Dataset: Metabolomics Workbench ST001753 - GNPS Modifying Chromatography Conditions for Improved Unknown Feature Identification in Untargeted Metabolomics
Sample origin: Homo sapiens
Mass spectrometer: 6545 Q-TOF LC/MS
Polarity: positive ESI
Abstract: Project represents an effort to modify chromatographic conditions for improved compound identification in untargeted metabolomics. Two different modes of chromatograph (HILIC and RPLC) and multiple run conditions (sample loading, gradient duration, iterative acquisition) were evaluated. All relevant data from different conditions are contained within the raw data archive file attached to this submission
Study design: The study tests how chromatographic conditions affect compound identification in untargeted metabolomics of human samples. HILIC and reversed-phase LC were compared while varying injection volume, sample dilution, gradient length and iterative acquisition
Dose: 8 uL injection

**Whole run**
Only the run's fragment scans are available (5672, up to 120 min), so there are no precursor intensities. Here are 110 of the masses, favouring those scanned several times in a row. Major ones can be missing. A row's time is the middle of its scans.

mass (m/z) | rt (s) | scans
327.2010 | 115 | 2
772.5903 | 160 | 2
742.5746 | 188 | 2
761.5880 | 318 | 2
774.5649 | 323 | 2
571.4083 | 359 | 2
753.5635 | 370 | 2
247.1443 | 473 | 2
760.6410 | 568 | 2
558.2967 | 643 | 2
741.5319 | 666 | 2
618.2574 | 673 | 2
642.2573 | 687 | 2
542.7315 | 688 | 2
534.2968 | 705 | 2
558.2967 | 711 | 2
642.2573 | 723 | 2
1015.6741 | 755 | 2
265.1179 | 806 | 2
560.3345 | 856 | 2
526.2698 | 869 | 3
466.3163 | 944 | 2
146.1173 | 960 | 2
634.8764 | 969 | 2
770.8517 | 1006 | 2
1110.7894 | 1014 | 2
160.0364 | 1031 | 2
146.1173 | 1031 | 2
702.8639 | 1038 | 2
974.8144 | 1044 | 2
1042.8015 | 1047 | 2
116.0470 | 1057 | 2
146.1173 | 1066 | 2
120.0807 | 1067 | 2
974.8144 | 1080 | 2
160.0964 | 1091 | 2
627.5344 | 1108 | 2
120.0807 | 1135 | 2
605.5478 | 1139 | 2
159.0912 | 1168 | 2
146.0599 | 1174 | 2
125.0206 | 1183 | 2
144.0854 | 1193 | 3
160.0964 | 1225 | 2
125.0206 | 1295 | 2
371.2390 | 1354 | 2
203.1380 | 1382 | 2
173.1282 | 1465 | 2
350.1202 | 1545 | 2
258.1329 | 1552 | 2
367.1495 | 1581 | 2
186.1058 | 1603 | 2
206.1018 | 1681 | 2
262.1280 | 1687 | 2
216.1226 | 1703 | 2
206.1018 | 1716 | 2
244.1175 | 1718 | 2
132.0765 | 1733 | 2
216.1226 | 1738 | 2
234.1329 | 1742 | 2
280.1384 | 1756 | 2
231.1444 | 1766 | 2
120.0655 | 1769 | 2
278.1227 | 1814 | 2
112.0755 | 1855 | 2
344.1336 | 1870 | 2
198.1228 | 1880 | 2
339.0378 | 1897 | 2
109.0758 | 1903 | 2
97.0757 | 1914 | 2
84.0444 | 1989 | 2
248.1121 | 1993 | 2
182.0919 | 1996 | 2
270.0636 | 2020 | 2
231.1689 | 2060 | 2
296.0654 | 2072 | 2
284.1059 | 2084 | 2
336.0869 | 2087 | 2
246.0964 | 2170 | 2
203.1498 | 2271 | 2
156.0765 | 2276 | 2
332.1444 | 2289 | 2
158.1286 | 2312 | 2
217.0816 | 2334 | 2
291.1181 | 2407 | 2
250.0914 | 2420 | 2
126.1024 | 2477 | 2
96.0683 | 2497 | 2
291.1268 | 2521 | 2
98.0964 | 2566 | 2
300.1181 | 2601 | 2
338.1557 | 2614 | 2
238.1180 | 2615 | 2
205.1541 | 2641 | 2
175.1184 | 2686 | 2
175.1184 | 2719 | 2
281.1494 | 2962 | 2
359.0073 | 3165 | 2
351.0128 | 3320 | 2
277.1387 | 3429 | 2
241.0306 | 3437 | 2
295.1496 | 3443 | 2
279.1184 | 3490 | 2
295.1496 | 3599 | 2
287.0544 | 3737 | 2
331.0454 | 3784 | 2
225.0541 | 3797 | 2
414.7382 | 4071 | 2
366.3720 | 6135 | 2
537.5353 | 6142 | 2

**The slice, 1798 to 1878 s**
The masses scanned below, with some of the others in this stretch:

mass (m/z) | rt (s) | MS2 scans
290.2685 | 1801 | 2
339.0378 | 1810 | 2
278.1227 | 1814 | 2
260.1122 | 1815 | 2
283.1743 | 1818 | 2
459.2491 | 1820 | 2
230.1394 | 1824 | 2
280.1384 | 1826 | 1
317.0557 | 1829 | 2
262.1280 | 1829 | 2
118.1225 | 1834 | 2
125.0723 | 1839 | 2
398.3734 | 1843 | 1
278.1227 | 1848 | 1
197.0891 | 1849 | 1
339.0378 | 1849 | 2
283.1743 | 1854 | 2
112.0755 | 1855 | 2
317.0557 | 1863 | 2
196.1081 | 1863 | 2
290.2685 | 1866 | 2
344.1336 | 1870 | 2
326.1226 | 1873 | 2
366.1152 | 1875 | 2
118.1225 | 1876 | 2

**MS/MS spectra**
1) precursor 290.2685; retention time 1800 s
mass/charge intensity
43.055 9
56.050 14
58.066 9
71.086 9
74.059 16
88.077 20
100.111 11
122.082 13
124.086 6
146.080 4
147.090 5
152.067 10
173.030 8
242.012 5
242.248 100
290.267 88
[M+H]+ of C16H35NO3; a weak lead is N,N-bis(2-hydroxyethyl)dodecan-1-amine oxide, CCCCCCCCCCCC[N+]([O-])(CCO)CCO or something close to it. Likely class: Organonitrogen compounds.
Peak formulas, by exact mass: 43.055 C3H7+ | 56.050 C3H6N+ | 71.086 C5H11+ | 74.059 C3H8NO+ | 100.111 C6H14N+ | 122.082 C4H12NO3+ | 242.248 C15H32NO+ (CH4O2 lost) | 290.267 C16H36NO3+ precursor
Possible structures for C16H35NO3 [M+H]+ (probability): 29% N,N-bis(2-hydroxyethyl)dodecan-1-amine oxide, CCCCCCCCCCCC[N+]([O-])(CCO)CCO | 71% other

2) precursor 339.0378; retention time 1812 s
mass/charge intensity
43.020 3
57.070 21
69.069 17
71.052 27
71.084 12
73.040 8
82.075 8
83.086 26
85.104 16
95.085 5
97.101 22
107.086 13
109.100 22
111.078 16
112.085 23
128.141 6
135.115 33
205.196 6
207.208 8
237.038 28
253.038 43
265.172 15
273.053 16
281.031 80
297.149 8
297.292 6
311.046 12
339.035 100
Mass differences fit C3H2O3 to 253.038. By mass alone: 107.086 C8H11+, 97.101 C7H13+, 95.085 C7H11+, 83.086 C6H11+, 73.040 C2H5N2O+, 69.069 C5H9+, 57.070 C4H9+.

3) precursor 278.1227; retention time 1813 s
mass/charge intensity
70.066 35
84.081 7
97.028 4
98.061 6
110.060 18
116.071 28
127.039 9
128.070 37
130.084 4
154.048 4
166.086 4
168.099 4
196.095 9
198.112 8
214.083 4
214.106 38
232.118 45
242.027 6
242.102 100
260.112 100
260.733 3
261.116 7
Ion C11H20NO7+, likely [M+H]+ of C11H19NO7; structure open. Likely class: Carboxylic acids and derivatives.
Peak formulas, by exact mass: 84.081 C5H10N+ | 98.061 C5H8NO+ | 110.060 C6H8NO+ | 116.071 C5H10NO2+ | 127.039 C6H7O3+ | 128.070 C6H10NO2+ | 166.086 C9H12NO2+ | 198.112 C10H16NO3+ (CH4O4 lost) | 214.106 C10H16NO4+ (CH2O2 + H2O lost) | 232.118 C10H18NO5+ (CH2O2 lost) | 242.102 C11H16NO5+ (2 H2O lost) | 260.112 C11H18NO6+ (H2O lost)
Possible structures for C11H19NO7 [M+H]+ (probability): 27% N-(1-Deoxy-1-fructosyl)proline, O=C(O)C1CCCN1CC1(O)OC(CO)C(O)C1O | 16% O=C(O)C1CCCN1CC1(O)OCC(O)C(O)C1O | 4% O=C(OCC1OC(O)C(O)C(O)C1O)C1CCCN1 | 4% O=CC(O)C(O)C(O)C(O)CN1CCCC1C(=O)O (in silico) | 49% other

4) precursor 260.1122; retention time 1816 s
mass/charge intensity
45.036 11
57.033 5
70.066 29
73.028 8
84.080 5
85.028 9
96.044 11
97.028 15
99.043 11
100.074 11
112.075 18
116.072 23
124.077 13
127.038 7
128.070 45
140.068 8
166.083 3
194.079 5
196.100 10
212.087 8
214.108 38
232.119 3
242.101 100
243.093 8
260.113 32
Comes out with scan 3, and the two masses fit one molecule, C11H19NO7, as [M+H]+ there and [M+H-H2O]+ here. That would make the ion C11H18NO6+.
Peak formulas, by exact mass: 57.033 C3H5O+ | 70.066 C4H8N+ | 73.028 C3H5O2+ | 84.080 C5H10N+ | 85.028 C4H5O2+ | 96.044 C5H6NO+ | 97.028 C5H5O2+ | 99.043 C5H7O2+ | 112.075 C6H10NO+ | 127.038 C6H7O3+ | 128.070 C6H10NO2+ | 214.108 C10H16NO4+ (CH2O2 lost) | 242.101 C11H16NO5+ (H2O lost) | 260.113 C11H18NO6+ precursor

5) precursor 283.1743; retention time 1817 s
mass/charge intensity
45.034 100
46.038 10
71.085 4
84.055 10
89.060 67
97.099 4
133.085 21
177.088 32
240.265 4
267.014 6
Tentatively Hexaethylene glycol, OCCOCCOCCOCCOCCOCCO (C12H26O7, [M+H]+). Likely class: Organooxygen compounds. This scan alone may not settle the call.
Peak formulas, by exact mass: 45.034 C2H5O+ | 89.060 C4H9O2+
Possible structures for C12H26O7 [M+H]+ (probability): 68% Hexaethylene glycol, OCCOCCOCCOCCOCCOCCO | 32% other

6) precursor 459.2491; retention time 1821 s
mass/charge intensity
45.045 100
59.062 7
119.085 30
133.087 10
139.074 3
By mass alone: 119.085 C9H11+. Tentative formulas, best first: C25H35N2O6+, score 0.25.

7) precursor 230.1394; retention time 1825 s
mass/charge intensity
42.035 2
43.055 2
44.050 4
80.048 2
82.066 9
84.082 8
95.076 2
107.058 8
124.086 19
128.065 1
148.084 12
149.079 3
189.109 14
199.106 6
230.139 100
The ion is C12H16N5+. This scan alone may not settle the call.

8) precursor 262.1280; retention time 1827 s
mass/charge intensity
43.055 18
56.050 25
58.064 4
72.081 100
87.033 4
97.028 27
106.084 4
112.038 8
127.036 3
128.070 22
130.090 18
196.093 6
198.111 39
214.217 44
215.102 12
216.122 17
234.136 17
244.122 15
Ion formula probably C11H20NO6+.
Peak formulas, by exact mass: 43.055 C3H7+ | 56.050 C3H6N+ | 72.081 C4H10N+ | 97.028 C5H5O2+ | 128.070 C6H10NO2+ | 198.111 C10H16NO3+ (CH2O2 + H2O lost) | 216.122 C10H18NO4+ (CH2O2 lost)

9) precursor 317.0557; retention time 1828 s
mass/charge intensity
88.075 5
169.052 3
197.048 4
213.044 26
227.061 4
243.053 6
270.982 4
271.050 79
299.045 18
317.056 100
Mass differences fit H2O to 299.045, CH2O2 to 271.050. Tentative formulas, best first: C15H10FN2O5+, score 0.74. Top candidate: [M+H]+ of C15H9FN2O5. Under C15H10FN2O5+: fragment formulas: 299.045 C15H8FN2O4+, 271.050 C14H8FN2O3+, 227.061 C13H8FN2O+, 213.044 C12H6FN2O+.

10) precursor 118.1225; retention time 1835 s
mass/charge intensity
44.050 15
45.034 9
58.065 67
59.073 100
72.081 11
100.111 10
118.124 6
Likely N,N-Diethylethanolamine, CCN(CC)CCO (C6H15NO, [M+H]+). Likely class: Organonitrogen compounds.
Peak formulas, by exact mass: 44.050 C2H6N+ (C4H10O lost) | 45.034 C2H5O+ (C4H11N lost) | 58.065 C3H8N+ (C3H8O lost) | 72.081 C4H10N+ (C2H6O lost) | 100.111 C6H14N+ (H2O lost)
Possible structures for C6H15NO [M+H]+ (probability): 80% N,N-Diethylethanolamine, CCN(CC)CCO | 20% other

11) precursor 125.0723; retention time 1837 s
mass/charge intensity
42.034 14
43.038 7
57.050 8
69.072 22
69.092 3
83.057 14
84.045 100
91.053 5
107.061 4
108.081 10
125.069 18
By mass alone: 84.045 C4H6NO+, 42.034 C2H4N+. Often a marker: 84.045 (glutamate or glutamine fragment); isomers are possible.

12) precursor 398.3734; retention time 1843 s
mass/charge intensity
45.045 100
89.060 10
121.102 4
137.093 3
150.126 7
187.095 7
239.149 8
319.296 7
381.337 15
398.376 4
By mass alone: 89.060 C4H9O2+. Tentative formulas, best first: C23H48N3O2+, score 0.14.

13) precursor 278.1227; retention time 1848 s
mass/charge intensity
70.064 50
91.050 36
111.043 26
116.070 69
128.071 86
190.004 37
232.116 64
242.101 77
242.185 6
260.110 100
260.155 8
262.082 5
Ion formula probably C11H20NO7+. Another ion of the same compound would help confirm this.
Peak formulas, by exact mass: 70.064 C4H8N+ | 116.070 C5H10NO2+ | 128.071 C6H10NO2+ | 242.101 C11H16NO5+ (2 H2O lost)

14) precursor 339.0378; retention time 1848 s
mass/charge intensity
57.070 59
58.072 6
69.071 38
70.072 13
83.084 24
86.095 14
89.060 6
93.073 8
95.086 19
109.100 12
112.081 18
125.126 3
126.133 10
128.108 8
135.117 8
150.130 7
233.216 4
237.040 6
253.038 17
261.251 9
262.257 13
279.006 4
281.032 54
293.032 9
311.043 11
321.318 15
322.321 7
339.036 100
Mass differences fit CO to 311.043, CH2O2 to 293.032, C3H2O3 to 253.038. By mass alone: 135.117 C10H15+, 95.086 C7H11+, 89.060 C4H9O2+, 83.084 C6H11+, 57.070 C4H9+.

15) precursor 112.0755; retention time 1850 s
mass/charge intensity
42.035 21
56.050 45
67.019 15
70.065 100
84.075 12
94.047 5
Ion C6H10NO+, likely [M+H]+ of C6H9NO; structure open.
Peak formulas, by exact mass: 56.050 C3H6N+ (C3H4O lost) | 70.065 C4H8N+ (C2H2O lost)
Possible structures for C6H9NO [M+H]+ (probability): 10% Cc1nc(C)c(C)o1 | 5% N-methyl-N-prop-2-ynylacetamide, C#CCN(C)C(C)=O | 85% other

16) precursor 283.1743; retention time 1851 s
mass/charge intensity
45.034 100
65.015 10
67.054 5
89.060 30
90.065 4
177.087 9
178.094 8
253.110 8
Tentatively Hexaethylene glycol, OCCOCCOCCOCCOCCOCCO (C12H26O7, [M+H]+). Likely class: Organooxygen compounds.
Peak formulas, by exact mass: 45.034 C2H5O+ | 67.054 C5H7+ | 89.060 C4H9O2+
Possible structures for C12H26O7 [M+H]+ (probability): 67% Hexaethylene glycol, OCCOCCOCCOCCOCCOCCO | 33% other

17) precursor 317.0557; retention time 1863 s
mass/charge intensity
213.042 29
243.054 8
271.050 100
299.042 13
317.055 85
Mass differences fit CH2O2 to 271.050. Tentative formulas, best first: C12H15Cl2N4O2+, score 0.19.

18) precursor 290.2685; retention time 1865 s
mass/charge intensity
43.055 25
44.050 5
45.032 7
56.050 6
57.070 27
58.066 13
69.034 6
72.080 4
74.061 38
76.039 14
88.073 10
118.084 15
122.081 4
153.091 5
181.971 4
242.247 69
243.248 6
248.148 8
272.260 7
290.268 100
[M+H]+ of C16H35NO3; a weak lead is N,N-bis(2-hydroxyethyl)dodecan-1-amine oxide, CCCCCCCCCCCC[N+]([O-])(CCO)CCO or something close to it. Likely class: Organonitrogen compounds.
Peak formulas, by exact mass: 43.055 C3H7+ | 44.050 C2H6N+ | 56.050 C3H6N+ | 57.070 C4H9+ | 69.034 C4H5O+ | 72.080 C4H10N+ | 76.039 C2H6NO2+ | 122.081 C4H12NO3+ | 242.247 C15H32NO+ (CH4O2 lost) | 272.260 C16H34NO2+ (H2O lost) | 290.268 C16H36NO3+ precursor
Possible structures for C16H35NO3 [M+H]+ (probability): 29% N,N-bis(2-hydroxyethyl)dodecan-1-amine oxide, CCCCCCCCCCCC[N+]([O-])(CCO)CCO | 71% other

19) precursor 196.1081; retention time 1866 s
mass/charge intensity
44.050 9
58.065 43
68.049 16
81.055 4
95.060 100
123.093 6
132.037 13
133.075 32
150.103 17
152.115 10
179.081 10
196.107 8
Ion C9H14N3O2+, likely [M+H]+ of C9H13N3O2; structure open.
Peak formulas, by exact mass: 44.050 C2H6N+ | 58.065 C3H8N+ | 68.049 C4H6N+ | 95.060 C5H7N2+ | 133.075 C8H9N2+ (CH5NO2 lost) | 150.103 C8H12N3+ (CH2O2 lost) | 179.081 C9H11N2O2+ (NH3 lost) | 196.107 C9H14N3O2+ precursor

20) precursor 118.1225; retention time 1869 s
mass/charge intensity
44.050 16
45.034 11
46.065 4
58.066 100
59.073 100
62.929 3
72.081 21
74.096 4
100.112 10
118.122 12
Likely N,N-Diethylethanolamine, CCN(CC)CCO (C6H15NO, [M+H]+). Likely class: Organonitrogen compounds.
Peak formulas, by exact mass: 44.050 C2H6N+ (C4H10O lost) | 45.034 C2H5O+ (C4H11N lost) | 46.065 C2H8N+ (C4H8O lost) | 58.066 C3H8N+ (C3H8O lost) | 72.081 C4H10N+ (C2H6O lost) | 74.096 C4H12N+ (C2H4O lost) | 100.112 C6H14N+ (H2O lost) | 118.122 C6H16NO+ precursor
Possible structures for C6H15NO [M+H]+ (probability): 80% N,N-Diethylethanolamine, CCN(CC)CCO | 20% other

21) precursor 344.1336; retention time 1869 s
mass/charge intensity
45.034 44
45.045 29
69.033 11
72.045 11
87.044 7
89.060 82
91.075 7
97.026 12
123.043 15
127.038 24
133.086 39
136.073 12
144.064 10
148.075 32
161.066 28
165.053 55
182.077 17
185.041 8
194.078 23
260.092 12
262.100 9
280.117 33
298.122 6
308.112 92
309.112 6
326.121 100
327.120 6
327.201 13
[M+H]+ of C15H21NO8; a weak lead is N-Fructosyl tyrosine, O=C(O)C(Cc1ccc(O)cc1)NCC1(O)OC(CO)C(O)C1O or something close to it. Likely class: Carboxylic acids and derivatives. This scan alone may not settle the call.
Peak formulas, by exact mass: 45.034 C2H5O+ | 69.033 C4H5O+ | 72.045 C3H6NO+ | 87.044 C4H7O2+ | 89.060 C4H9O2+ | 91.075 C4H11O2+ | 133.086 C6H13O3+ | 148.075 C9H10NO+ | 260.092 C14H14NO4+ | 280.117 C14H18NO5+ (CH2O2 + H2O lost) | 308.112 C15H18NO6+ (2 H2O lost) | 326.121 C15H20NO7+ (H2O lost)
Possible structures for C15H21NO8 [M+H]+ (probability): 19% N-Fructosyl tyrosine, O=C(O)C(Cc1ccc(O)cc1)NCC1(O)OC(CO)C(O)C1O | 8% N-(1-deoxy-fructopyranos-1-yl)-tyrosine betaine, O=C(O)C(Cc1ccc(O)cc1)NCC1(O)OCC(O)C(O)C1O | 4% O=C(O)C(Cc1ccc(O)cc1)NCC(=O)C(O)C(O)C(O)CO | 69% other

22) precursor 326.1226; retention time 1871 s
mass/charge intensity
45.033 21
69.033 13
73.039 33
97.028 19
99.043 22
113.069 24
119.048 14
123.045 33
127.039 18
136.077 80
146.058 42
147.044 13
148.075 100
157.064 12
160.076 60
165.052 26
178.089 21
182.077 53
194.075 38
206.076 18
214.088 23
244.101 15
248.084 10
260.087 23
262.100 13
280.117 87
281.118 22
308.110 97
Appears at about the same time as scan 21, and together they fit one molecule, C15H21NO8, as [M+H]+ there and [M+H-H2O]+ here. So this ion is probably C15H20NO7+.
Peak formulas, by exact mass: 45.033 C2H5O+ | 69.033 C4H5O+ | 97.028 C5H5O2+ | 119.048 C8H7O+ | 123.045 C7H7O2+ | 127.039 C6H7O3+ | 136.077 C8H10NO+ | 147.044 C9H7O2+ | 148.075 C9H10NO+ | 160.076 C10H10NO+ | 260.087 C11H16O7+• | 280.117 C14H18NO5+ (CH2O2 lost)

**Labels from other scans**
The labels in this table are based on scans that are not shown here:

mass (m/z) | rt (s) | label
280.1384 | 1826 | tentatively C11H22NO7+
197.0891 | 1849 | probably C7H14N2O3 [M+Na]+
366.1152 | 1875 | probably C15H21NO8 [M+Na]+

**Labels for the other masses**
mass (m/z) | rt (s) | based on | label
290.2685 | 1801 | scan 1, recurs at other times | tentatively N,N-bis(2-hydroxyethyl)dodecan-1-amine oxide or an isomer, C16H35NO3 [M+H]+, usually a lab contaminant (perhaps background, or a peak's tail)
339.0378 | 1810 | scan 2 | unknown
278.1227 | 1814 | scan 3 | probably C11H19NO7 [M+H]+
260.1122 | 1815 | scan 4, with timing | probably [M+H-H2O]+ of the molecule that gives 278.1227 (C11H19NO7)
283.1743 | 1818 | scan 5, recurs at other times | tentatively Hexaethylene glycol, C12H26O7 [M+H]+, usually a lab contaminant (perhaps background, or a peak's tail)
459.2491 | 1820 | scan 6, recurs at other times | unknown (perhaps background, or a peak's tail)
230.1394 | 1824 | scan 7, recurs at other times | probably C12H16N5+ (perhaps background, or a peak's tail)
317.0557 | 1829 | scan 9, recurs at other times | unknown (perhaps background, or a peak's tail)
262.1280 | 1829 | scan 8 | tentatively C11H20NO6+
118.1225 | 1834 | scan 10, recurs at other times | likely N,N-Diethylethanolamine, C6H15NO [M+H]+, usually a lab contaminant (perhaps background, or a peak's tail)
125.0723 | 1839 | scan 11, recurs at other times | unknown (perhaps background, or a peak's tail)
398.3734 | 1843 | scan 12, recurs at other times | unknown (perhaps background, or a peak's tail)
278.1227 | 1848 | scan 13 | tentatively C11H20NO7+
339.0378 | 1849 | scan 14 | unknown
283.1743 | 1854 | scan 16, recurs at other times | tentatively Hexaethylene glycol, C12H26O7 [M+H]+, usually a lab contaminant (perhaps background, or a peak's tail)
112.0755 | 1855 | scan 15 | probably C6H9NO [M+H]+
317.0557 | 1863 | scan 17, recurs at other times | unknown (perhaps background, or a peak's tail)
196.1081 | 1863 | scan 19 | probably C9H13N3O2 [M+H]+
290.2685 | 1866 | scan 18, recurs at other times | tentatively N,N-bis(2-hydroxyethyl)dodecan-1-amine oxide or an isomer, C16H35NO3 [M+H]+, usually a lab contaminant (perhaps background, or a peak's tail)
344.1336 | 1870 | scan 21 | tentatively N-Fructosyl tyrosine or an isomer, C15H21NO8 [M+H]+
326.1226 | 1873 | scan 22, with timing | probably [M+H-H2O]+ of the molecule that gives 344.1336 (tentatively N-Fructosyl tyrosine or an isomer)
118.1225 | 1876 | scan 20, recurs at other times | likely N,N-Diethylethanolamine, C6H15NO [M+H]+, usually a lab contaminant (perhaps background, or a peak's tail)

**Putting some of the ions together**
- At 1814 s, 2 masses probably come from one molecule, C11H19NO7: 278.1227 [M+H]+ and 260.1122 [M+H-H2O]+.
- At 1870 s, 2 masses probably come from one molecule, tentatively N-Fructosyl tyrosine or an isomer (C15H21NO8): 344.1336 [M+H]+ and 326.1226 [M+H-H2O]+.